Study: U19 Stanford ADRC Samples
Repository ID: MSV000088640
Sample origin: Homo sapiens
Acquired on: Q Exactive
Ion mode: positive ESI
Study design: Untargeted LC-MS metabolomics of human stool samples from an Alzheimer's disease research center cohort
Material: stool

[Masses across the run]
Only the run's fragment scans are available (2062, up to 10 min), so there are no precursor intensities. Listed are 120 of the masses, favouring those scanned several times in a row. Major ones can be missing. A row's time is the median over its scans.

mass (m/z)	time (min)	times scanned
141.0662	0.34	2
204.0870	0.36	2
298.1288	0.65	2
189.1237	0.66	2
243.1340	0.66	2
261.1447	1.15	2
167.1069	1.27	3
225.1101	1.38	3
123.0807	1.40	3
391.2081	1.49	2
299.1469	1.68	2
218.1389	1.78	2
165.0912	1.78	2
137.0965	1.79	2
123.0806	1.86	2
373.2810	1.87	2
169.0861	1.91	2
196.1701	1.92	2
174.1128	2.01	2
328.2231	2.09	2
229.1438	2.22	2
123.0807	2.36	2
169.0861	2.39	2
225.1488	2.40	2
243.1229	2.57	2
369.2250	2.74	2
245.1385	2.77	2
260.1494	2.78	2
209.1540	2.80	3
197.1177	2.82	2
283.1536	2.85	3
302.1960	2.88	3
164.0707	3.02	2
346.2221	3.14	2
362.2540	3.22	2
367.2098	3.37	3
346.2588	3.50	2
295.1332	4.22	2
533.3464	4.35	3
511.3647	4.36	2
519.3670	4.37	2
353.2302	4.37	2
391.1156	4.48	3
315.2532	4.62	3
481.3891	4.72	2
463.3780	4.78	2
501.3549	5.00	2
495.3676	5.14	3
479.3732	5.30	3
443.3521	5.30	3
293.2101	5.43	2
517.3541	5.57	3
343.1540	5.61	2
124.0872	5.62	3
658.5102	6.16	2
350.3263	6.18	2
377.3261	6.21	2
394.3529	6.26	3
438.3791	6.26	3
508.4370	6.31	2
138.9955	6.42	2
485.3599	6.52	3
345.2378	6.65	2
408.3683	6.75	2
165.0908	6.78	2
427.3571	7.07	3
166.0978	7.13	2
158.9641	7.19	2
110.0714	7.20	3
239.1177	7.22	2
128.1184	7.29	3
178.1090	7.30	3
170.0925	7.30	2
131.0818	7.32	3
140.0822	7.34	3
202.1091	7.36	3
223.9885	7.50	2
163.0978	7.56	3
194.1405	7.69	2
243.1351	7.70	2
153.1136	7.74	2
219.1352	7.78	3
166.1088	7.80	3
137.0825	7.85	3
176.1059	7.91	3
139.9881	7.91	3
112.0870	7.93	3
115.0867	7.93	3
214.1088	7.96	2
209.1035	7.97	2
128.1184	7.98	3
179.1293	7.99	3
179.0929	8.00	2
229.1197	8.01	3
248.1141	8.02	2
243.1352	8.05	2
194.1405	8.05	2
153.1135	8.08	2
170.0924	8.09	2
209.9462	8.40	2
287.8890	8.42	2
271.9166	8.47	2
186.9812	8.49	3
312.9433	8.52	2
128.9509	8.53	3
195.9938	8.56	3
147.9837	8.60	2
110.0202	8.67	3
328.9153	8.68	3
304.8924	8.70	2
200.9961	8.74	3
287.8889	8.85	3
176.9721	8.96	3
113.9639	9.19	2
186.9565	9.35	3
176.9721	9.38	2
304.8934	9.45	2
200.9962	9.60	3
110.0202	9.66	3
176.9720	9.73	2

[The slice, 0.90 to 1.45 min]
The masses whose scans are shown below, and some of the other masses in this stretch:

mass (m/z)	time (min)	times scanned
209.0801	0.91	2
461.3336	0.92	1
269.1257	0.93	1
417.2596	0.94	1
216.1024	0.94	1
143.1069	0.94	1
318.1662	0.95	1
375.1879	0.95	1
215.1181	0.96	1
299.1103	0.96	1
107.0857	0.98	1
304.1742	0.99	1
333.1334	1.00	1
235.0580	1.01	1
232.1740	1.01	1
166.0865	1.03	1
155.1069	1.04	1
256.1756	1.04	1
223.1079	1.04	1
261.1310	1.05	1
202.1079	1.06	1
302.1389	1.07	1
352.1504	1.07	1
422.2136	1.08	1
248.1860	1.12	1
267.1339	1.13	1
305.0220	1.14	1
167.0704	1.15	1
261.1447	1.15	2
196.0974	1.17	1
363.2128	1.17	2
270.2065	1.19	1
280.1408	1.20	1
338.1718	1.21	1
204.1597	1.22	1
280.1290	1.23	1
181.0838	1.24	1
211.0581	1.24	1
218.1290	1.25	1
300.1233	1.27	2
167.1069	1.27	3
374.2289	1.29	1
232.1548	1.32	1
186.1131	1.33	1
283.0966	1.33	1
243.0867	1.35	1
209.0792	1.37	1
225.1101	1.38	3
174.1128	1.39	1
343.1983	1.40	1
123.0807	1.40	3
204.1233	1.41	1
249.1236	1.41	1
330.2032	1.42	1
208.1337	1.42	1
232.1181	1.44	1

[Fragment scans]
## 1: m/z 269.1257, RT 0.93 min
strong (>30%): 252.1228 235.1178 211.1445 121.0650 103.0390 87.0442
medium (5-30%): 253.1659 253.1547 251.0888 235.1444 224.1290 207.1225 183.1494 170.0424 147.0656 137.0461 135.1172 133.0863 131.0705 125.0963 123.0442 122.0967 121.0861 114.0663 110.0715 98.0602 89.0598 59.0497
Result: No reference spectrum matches. Formula: undetermined. Fragments with one fitting formula: 147.0656 C6H11O4+, 137.0461 C5H5N4O+, 135.1172 C10H15+, 133.0863 C6H13O3+, 131.0705 C6H11O3+, 125.0963 C8H13O+, 123.0442 C7H7O2+, 122.0967 C8H12N+, 121.0861 C5H13O3+, 121.0650 C8H9O+, 114.0663 C4H8N3O+, 110.0715 C5H8N3+, 103.0390 C4H7O3+, 98.0602 C5H8NO+, 89.0598 C4H9O2+, 87.0442 C4H7O2+, 59.0497 C3H7O+. Often a marker: 133.0863 (polyethylene glycol unit), 89.0598 (polyethylene glycol unit); isomers are possible.

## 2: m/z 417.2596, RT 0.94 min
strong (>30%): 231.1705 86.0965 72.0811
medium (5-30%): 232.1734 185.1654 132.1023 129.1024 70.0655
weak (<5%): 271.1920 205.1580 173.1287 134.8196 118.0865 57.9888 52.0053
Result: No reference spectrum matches. Tentative formulas, best first: C20H37N2O7+, score 0.77. If C20H37N2O7+: peaks explained: 231.1705 C11H23N2O3+, 185.1654 C10H21N2O+, 173.1287 C8H17N2O2+, 132.1023 C6H14NO2+, 129.1024 C6H13N2O+, 86.0965 C5H12N+, 72.0811 C4H10N+, 70.0655 C4H8N+.

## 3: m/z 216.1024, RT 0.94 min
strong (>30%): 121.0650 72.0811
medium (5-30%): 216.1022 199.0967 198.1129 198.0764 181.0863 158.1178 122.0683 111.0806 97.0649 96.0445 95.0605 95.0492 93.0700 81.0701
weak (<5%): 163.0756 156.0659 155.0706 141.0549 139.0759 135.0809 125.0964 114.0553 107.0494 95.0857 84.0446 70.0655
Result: Tentative composition C13H14NO2+. Confidence 0.86.
Fragment ions:
- 216.1022 C13H14NO2+ (precursor)
- 163.0756 C10H11O2+ (C3H3N lost)
- 139.0759 C8H11O2+ (C5H3N lost)
- 135.0809 C9H11O+ (C4H3NO lost)
- 121.0650 C8H9O+ (C5H5NO lost)
- 114.0553 C5H8NO2+
- 111.0806 C7H11O+
- 97.0649 C6H9O+
- 96.0445 C5H6NO+
- 95.0492 C6H7O+
- 93.0700 C7H9+
- 84.0446 C4H6NO+
- 81.0701 C6H9+
- 70.0655 C4H8N+

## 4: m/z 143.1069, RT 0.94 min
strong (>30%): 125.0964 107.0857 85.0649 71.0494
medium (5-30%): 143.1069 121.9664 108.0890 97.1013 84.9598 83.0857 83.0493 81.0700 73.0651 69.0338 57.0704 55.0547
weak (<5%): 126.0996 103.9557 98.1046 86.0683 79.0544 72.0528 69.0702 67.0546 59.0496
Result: C8H15O2+; most likely C8H14O2 as [M+H]+. No structure assigned. Confidence 0.89.
Fragment ions:
- 143.1069 C8H15O2+ (precursor)
- 125.0964 C8H13O+ (H2O lost)
- 107.0857 C8H11+ (2 H2O lost)
- 97.1013 C7H13+ (CH2O2 lost)
- 85.0649 C5H9O+ (C3H6O lost)
- 83.0857 C6H11+ (C2H4O2 lost)
- 83.0493 C5H7O+ (C3H8O lost)
- 81.0700 C6H9+ (C2H6O2 lost)
- 79.0544 C6H7+
- 73.0651 C4H9O+ (C4H6O lost)
- 71.0494 C4H7O+ (C4H8O lost)
- 69.0338 C4H5O+ (C4H10O lost)
- 67.0546 C5H7+ (C3H8O2 lost)
- 57.0704 C4H9+ (C4H6O2 lost)
- 55.0547 C4H7+ (C4H8O2 lost)

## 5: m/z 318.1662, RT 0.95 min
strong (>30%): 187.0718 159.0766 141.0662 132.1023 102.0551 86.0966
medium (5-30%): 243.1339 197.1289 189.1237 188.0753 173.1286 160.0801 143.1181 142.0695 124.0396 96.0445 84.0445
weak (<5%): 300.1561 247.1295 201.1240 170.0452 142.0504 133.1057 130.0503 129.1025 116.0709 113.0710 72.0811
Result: C13H24N3O6+; most likely C13H23N3O6 as [M+H]+. No structure assigned. Confidence 0.99.
Fragment ions:
- 243.1339 C11H19N2O4+ (C2H5NO2 lost)
- 197.1289 C10H17N2O2+
- 189.1237 C8H17N2O3+
- 187.0718 C7H11N2O4+
- 173.1286 C8H17N2O2+
- 159.0766 C6H11N2O3+
- 143.1181 C7H15N2O+
- 142.0504 C6H8NO3+
- 141.0662 C6H9N2O2+
- 132.1023 C6H14NO2+
- 130.0503 C5H8NO3+
- 124.0396 C6H6NO2+
- 116.0709 C5H10NO2+
- 113.0710 C5H9N2O+
- 102.0551 C4H8NO2+
- 96.0445 C5H6NO+
- 86.0966 C5H12N+
- 84.0445 C4H6NO+
- 72.0811 C4H10N+

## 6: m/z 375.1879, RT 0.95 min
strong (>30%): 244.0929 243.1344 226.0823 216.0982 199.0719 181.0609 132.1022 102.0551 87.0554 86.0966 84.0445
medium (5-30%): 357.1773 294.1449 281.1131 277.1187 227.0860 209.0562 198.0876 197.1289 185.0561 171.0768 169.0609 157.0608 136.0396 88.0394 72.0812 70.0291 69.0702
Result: Tentatively Asn-Glu-Ile, CCC(C)C(NC(=O)C(CCC(=O)O)NC(=O)C(N)CC(N)=O)C(=O)O or a related isomer (C15H26N4O7, [M+H]+). Confidence 0.52.
Chance of each structure for C15H26N4O7 [M+H]+:
- Asn-Glu-Ile, CCC(C)C(NC(=O)C(CCC(=O)O)NC(=O)C(N)CC(N)=O)C(=O)O (0.34)
- Asn-Glu-Leu, CC(C)CC(NC(=O)C(CCC(=O)O)NC(=O)C(N)CC(N)=O)C(=O)O (0.03)
- none of these (0.63)
Fragment ions:
- 357.1773 C15H25N4O6+ (H2O lost)
- 294.1449 C14H20N3O4+
- 281.1131 C13H17N2O5+
- 277.1187 C14H17N2O4+
- 244.0929 C9H14N3O5+
- 243.1344 C11H19N2O4+
- 226.0823 C9H12N3O4+
- 216.0982 C8H14N3O4+
- 199.0719 C8H11N2O4+
- 198.0876 C8H12N3O3+
- 197.1289 C10H17N2O2+
- 185.0561 C7H9N2O4+
- 181.0609 C8H9N2O3+
- 171.0768 C7H11N2O3+
- 169.0609 C7H9N2O3+
- 157.0608 C6H9N2O3+
- 136.0396 C7H6NO2+
- 132.1022 C6H14NO2+
- 102.0551 C4H8NO2+
- 88.0394 C3H6NO2+
- 87.0554 C3H7N2O+
- 86.0966 C5H12N+
- 84.0445 C4H6NO+
- 72.0812 C4H10N+
- 70.0291 C3H4NO+
- 69.0702 C5H9+

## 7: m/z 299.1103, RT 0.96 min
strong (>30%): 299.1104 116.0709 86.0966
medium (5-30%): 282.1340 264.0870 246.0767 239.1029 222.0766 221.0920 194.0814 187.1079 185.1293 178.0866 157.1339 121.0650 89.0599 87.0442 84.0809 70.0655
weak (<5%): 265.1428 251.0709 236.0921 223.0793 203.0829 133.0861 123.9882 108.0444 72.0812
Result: Tentative composition C10H15N6O5+. Another ion of the same compound would help confirm this. Confidence 0.51.
Fragment ions:
- 299.1104 C10H15N6O5+ (precursor)
- 221.0920 C9H11N5O2+•
- 187.1079 C8H15N2O3+
- 133.0861 C6H13O3+
- 116.0709 C5H10NO2+
- 89.0599 C4H9O2+
- 87.0442 C4H7O2+
- 86.0966 C5H12N+
- 84.0809 C5H10N+
- 72.0812 C4H10N+
- 70.0655 C4H8N+

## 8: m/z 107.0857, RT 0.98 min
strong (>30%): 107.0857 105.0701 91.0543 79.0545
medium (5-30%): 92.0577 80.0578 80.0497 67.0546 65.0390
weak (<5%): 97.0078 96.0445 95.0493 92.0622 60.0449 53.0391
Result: Ion formula C8H11+; adduct and structure open. Confidence 1.00.
Fragment ions:
- 107.0857 C8H11+ (precursor)
- 91.0543 C7H7+ (CH4 lost)
- 79.0545 C6H7+ (C2H4 lost)
- 67.0546 C5H7+ (C3H4 lost)
- 65.0390 C5H5+ (C3H6 lost)
- 53.0391 C4H5+ (C4H6 lost)

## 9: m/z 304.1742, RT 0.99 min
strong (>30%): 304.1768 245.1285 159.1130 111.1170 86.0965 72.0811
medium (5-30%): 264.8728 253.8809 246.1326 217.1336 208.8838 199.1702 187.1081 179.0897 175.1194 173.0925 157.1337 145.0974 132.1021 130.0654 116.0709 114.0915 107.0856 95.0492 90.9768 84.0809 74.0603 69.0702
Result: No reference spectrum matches. Formula: undetermined. Fragments with one fitting formula: 159.1130 C7H15N2O2+, 157.1337 C8H17N2O+, 145.0974 C6H13N2O2+, 132.1021 C6H14NO2+, 130.0654 C9H8N+, 116.0709 C5H10NO2+, 114.0915 C6H12NO+, 111.1170 C8H15+, 107.0856 C8H11+, 95.0492 C6H7O+, 86.0965 C5H12N+, 84.0809 C5H10N+, 74.0603 C3H8NO+, 72.0811 C4H10N+, 69.0702 C5H9+. Often a marker: 86.0965 (leucine or isoleucine immonium); isomers are possible.

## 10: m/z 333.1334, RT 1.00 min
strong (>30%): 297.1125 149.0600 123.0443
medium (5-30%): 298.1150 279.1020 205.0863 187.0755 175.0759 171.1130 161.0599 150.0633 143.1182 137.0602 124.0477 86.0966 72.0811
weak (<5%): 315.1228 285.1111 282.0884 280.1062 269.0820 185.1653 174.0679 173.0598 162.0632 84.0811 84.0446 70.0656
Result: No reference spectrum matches. Formula: undetermined. Precursor loses 2 H2O to 297.1125, C6H10O4 to 187.0755. Fragments with one fitting formula: 171.1130 C8H15N2O2+, 143.1182 C7H15N2O+, 137.0602 C8H9O2+, 123.0443 C7H7O2+, 86.0966 C5H12N+, 72.0811 C4H10N+.

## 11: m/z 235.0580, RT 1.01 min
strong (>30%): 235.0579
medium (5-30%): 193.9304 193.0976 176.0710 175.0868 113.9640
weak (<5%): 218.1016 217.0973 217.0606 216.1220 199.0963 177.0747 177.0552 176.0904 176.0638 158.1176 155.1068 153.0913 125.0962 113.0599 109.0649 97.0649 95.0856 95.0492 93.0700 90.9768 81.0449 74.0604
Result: Tentative composition C10H12NaO5+. A better scan would help confirm this.

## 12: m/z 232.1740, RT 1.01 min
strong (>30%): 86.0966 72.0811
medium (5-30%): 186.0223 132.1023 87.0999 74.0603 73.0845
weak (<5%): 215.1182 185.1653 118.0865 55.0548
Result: Tentatively ValylIsoleucine, CCC(C)C(NC(=O)C(N)C(C)C)C(=O)O or a related isomer (C11H22N2O3, [M+H]+). Confidence 0.51. Class: Carboxylic acids and derivatives. The selected precursor is its M+1 isotope peak.

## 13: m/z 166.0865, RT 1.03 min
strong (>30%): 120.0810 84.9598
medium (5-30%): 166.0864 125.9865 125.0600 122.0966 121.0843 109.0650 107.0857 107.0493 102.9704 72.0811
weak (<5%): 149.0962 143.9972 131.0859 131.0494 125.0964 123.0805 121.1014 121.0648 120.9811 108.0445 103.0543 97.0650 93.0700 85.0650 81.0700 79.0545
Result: Ion formula C9H12NO2+; adduct and structure open. Possibly formed in the source. Some main peaks are unassigned, so the spectrum may be mixed.

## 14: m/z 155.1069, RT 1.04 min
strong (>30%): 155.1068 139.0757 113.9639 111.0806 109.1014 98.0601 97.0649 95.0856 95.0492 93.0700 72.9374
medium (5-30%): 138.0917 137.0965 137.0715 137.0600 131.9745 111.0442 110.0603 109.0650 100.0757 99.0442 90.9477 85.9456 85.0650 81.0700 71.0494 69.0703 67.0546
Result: Ion formula C9H15O2+; adduct and structure open. Confidence 0.99.
Chance of each structure for C9H14O2 [M+H]+:
- 5-pentyl-3H-furan-2-one, CCCCCC1=CCC(=O)O1 (0.25)
- 2-nonen-4-olide, CCCCCC1C=CC(=O)O1 (0.04)
- 4-(2-methylpropyl)cyclopentane-1,3-dione, CC(C)CC1CC(=O)CC1=O (0.04)
- none of these (0.67)
Fragment ions:
- 155.1068 C9H15O2+ (precursor)
- 139.0757 C8H11O2+ (CH4 lost)
- 137.0965 C9H13O+ (H2O lost)
- 111.0806 C7H11O+ (C2H4O lost)
- 111.0442 C6H7O2+ (C3H8 lost)
- 109.1014 C8H13+ (CH2O2 lost)
- 109.0650 C7H9O+ (C2H6O lost)
- 99.0442 C5H7O2+ (C4H8 lost)
- 97.0649 C6H9O+ (C3H6O lost)
- 95.0856 C7H11+ (C2H4O2 lost)
- 95.0492 C6H7O+ (C3H8O lost)
- 93.0700 C7H9+ (C2H6O2 lost)
- 85.0650 C5H9O+ (C4H6O lost)
- 81.0700 C6H9+ (C3H6O2 lost)
- 71.0494 C4H7O+ (C5H8O lost)
- 69.0703 C5H9+ (C4H6O2 lost)
- 67.0546 C5H7+ (C4H8O2 lost)

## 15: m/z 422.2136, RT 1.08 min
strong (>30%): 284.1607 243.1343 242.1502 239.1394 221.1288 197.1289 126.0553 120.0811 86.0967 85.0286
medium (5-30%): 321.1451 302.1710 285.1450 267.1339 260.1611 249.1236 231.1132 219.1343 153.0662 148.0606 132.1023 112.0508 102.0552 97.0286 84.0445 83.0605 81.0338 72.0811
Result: C17H32N3O9+; most likely C17H31N3O9 as [M+H]+. No structure assigned. Confidence 0.77.
Fragment ions:
- 321.1451 C16H21N2O5+
- 302.1710 C13H24N3O5+
- 285.1450 C13H21N2O5+
- 284.1607 C13H22N3O4+
- 260.1611 C11H22N3O4+
- 243.1343 C11H19N2O4+
- 242.1502 C11H20N3O3+
- 239.1394 C12H19N2O3+
- 231.1132 C13H15N2O2+
- 221.1288 C12H17N2O2+
- 219.1343 C9H19N2O4+
- 197.1289 C10H17N2O2+
- 153.0662 C7H9N2O2+
- 148.0606 C5H10NO4+
- 132.1023 C6H14NO2+
- 126.0553 C6H8NO2+
- 120.0811 C8H10N+
- 112.0508 C4H6N3O+
- 102.0552 C4H8NO2+
- 97.0286 C5H5O2+
- 86.0967 C5H12N+
- 85.0286 C4H5O2+
- 84.0445 C4H6NO+
- 83.0605 C4H7N2+
- 81.0338 C5H5O+
- 72.0811 C4H10N+

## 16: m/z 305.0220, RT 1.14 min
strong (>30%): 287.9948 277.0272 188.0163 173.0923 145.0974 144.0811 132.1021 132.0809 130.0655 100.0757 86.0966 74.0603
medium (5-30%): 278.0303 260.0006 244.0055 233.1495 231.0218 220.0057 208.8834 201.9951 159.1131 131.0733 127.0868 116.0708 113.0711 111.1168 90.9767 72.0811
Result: Likely iron adduct ion: FeC12H13N2O4+. A better scan would help confirm this. Confidence 0.69.

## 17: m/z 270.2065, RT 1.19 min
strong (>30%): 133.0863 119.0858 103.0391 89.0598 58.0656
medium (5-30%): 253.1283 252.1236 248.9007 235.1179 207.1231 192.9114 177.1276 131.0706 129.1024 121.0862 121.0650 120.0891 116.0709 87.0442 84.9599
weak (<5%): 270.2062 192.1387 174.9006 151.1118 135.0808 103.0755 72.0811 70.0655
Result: C15H28NO3+; most likely C15H27NO3 as [M+H]+. No structure assigned. Confidence 0.80.
Fragment ions:
- 270.2062 C15H28NO3+ (precursor)
- 177.1276 C12H17O+
- 151.1118 C10H15O+
- 135.0808 C9H11O+
- 131.0706 C6H11O3+
- 121.0862 C5H13O3+
- 121.0650 C8H9O+
- 119.0858 C9H11+
- 116.0709 C5H10NO2+
- 103.0755 C5H11O2+
- 103.0391 C4H7O3+
- 87.0442 C4H7O2+
- 70.0655 C4H8N+
- 58.0656 C3H8N+

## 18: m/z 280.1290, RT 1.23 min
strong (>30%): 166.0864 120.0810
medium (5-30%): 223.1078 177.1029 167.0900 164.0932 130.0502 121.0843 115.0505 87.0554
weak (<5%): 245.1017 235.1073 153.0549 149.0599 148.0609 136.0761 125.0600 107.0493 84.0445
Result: [M+H]+ of C13H17N3O4; probably Gly-Gly-Phe, NCC(=O)NCC(=O)NC(Cc1ccccc1)C(=O)O or a near isomer. Confidence 0.72. Class: Carboxylic acids and derivatives.
Fragment ions:
- 223.1078 C11H15N2O3+ (C2H3NO lost)
- 177.1029 C10H13N2O+
- 166.0864 C9H12NO2+
- 130.0502 C5H8NO3+
- 120.0810 C8H10N+
- 115.0505 C4H7N2O2+
- 87.0554 C3H7N2O+

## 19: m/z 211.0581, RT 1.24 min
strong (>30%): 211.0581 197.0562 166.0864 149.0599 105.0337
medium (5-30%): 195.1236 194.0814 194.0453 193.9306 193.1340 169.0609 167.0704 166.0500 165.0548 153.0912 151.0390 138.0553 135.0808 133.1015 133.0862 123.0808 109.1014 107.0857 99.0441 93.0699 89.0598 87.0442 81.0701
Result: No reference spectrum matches. Formula: undetermined. Fragments with one fitting formula: 169.0609 C7H9N2O3+, 138.0553 C7H8NO2+, 99.0441 C5H7O2+, 89.0598 C4H9O2+, 87.0442 C4H7O2+, 81.0701 C6H9+.

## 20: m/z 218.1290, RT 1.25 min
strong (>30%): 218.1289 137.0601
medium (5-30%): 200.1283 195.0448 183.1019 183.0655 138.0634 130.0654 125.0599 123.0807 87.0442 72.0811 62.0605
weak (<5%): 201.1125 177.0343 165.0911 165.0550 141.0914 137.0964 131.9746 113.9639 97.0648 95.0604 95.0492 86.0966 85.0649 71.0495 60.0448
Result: Tentative composition C12H16N3O+. The call may need more than this one scan.

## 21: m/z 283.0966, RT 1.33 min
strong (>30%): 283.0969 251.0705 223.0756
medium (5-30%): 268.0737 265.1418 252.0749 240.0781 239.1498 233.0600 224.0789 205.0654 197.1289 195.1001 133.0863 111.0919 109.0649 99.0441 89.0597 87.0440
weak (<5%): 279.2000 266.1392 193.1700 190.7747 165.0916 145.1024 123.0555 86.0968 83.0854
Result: C17H15O4+; most likely C17H14O4 as [M+H]+. No structure assigned. Confidence 0.75.
Fragment ions:
- 283.0969 C17H15O4+ (precursor)
- 268.0737 C16H12O4+•
- 251.0705 C16H11O3+ (CH4O lost)
- 233.0600 C16H9O2+
- 223.0756 C15H11O2+ (C2H4O2 lost)
- 205.0654 C15H9O+ (C2H6O3 lost)
- 109.0649 C7H9O+
- 99.0441 C5H7O2+
- 87.0440 C4H7O2+

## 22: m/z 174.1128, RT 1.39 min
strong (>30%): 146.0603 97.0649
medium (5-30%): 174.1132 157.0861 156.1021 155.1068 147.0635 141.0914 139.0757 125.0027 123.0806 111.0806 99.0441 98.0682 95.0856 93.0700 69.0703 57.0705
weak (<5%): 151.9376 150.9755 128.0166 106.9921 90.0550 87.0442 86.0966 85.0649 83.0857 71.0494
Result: Ion formula C8H16NO3+; adduct and structure open. Confidence 1.00.
Fragment ions:
- 174.1132 C8H16NO3+ (precursor)
- 157.0861 C8H13O3+ (NH3 lost)
- 156.1021 C8H14NO2+ (H2O lost)
- 139.0757 C8H11O2+ (H2O + NH3 lost)
- 111.0806 C7H11O+ (CH5NO2 lost)
- 99.0441 C5H7O2+ (C3H9NO lost)
- 97.0649 C6H9O+ (C2H7NO2 lost)
- 95.0856 C7H11+ (CH5NO3 lost)
- 93.0700 C7H9+
- 85.0649 C5H9O+ (C3H7NO2 lost)
- 69.0703 C5H9+
- 57.0705 C4H9+

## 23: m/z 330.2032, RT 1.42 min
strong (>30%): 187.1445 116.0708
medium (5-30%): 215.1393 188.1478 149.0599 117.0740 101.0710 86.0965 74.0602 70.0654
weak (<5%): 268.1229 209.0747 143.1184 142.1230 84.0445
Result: C15H28N3O5+; most likely C15H27N3O5 as [M+H]+. No structure assigned. Confidence 0.99.
Chance of each structure for C15H27N3O5 [M+H]+:
- Thr-Ile-Pro, CCC(C)C(NC(=O)C(N)C(C)O)C(=O)N1CCCC1C(=O)O (0.17)
- Thr-Leu-Pro, CC(C)CC(NC(=O)C(N)C(C)O)C(=O)N1CCCC1C(=O)O (0.09)
- none of these (0.74)
Fragment ions:
- 215.1393 C10H19N2O3+
- 187.1445 C9H19N2O2+
- 149.0599 C9H9O2+
- 142.1230 C8H16NO+
- 116.0708 C5H10NO2+
- 101.0710 C4H9N2O+
- 86.0965 C5H12N+
- 74.0602 C3H8NO+
- 70.0654 C4H8N+

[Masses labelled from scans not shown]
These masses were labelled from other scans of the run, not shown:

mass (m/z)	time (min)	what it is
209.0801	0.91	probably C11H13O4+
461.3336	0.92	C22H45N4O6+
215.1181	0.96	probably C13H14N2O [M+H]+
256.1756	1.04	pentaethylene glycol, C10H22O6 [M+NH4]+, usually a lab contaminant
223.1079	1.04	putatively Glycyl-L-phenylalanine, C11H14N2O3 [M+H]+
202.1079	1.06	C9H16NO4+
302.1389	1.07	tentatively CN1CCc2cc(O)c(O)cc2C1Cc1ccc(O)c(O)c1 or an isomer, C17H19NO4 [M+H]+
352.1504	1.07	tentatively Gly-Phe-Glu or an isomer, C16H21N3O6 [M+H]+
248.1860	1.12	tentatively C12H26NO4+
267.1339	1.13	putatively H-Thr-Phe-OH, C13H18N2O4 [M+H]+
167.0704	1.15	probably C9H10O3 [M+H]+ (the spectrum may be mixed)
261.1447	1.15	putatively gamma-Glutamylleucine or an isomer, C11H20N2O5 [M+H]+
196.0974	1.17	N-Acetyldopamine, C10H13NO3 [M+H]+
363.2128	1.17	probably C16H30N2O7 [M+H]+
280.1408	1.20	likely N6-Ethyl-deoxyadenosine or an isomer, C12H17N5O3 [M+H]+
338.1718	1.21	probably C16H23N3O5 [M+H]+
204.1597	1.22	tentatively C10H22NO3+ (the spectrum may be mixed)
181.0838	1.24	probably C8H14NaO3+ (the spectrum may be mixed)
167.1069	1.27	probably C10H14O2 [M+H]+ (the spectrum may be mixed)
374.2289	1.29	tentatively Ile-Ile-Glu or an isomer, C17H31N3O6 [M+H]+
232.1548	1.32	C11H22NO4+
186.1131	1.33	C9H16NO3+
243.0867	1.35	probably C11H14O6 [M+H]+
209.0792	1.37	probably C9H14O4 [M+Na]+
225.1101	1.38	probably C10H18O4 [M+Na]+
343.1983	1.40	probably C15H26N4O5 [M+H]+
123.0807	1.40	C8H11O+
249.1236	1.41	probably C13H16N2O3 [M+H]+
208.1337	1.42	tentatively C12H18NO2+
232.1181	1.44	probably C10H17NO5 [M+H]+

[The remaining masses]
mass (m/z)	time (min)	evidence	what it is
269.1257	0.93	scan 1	not assigned
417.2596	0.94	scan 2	not assigned
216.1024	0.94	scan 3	tentatively C13H14NO2+
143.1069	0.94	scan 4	probably C8H14O2 [M+H]+
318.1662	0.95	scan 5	probably C13H23N3O6 [M+H]+
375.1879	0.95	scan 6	tentatively Asn-Glu-Ile or an isomer, C15H26N4O7 [M+H]+
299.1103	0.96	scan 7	tentatively C10H15N6O5+
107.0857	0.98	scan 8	C8H11+
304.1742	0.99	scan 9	not assigned
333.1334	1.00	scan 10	not assigned
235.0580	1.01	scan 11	tentatively C10H12NaO5+
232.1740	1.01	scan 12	perhaps an isotope peak of C11H23N2O3+
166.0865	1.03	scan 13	probably C9H12NO2+ (the spectrum may be mixed)
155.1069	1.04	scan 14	C9H15O2+
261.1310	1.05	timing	probably [M+Na]+ of the molecule that gives 256.1756 (pentaethylene glycol), usually a lab contaminant
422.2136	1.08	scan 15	probably C17H31N3O9 [M+H]+
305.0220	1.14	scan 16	probably an iron adduct ion
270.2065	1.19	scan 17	probably C15H27NO3 [M+H]+
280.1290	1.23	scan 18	likely Gly-Gly-Phe or an isomer, C13H17N3O4 [M+H]+
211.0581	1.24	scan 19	not assigned
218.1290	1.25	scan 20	tentatively C12H16N3O+
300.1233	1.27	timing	probably [M+NH4]+ of the molecule that gives 283.0966 (C17H14O4)
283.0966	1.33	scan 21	probably C17H14O4 [M+H]+
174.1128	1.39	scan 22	C8H16NO3+
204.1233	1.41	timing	probably [M+NH4]+ of the molecule that gives 209.0792 (C9H14O4)
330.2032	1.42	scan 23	probably C15H27N3O5 [M+H]+

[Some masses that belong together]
- At 1.04 min, 2 masses probably come from one molecule, pentaethylene glycol (C10H22O6), usually a lab contaminant: 256.1756 [M+NH4]+ and 261.1310 [M+Na]+.
- At 1.33 min, 2 masses probably come from one molecule, C17H14O4: 283.0966 [M+H]+ and 300.1233 [M+NH4]+.
- At 1.37 min, 2 masses probably come from one molecule, C9H14O4: 209.0792 [M+Na]+ and 204.1233 [M+NH4]+.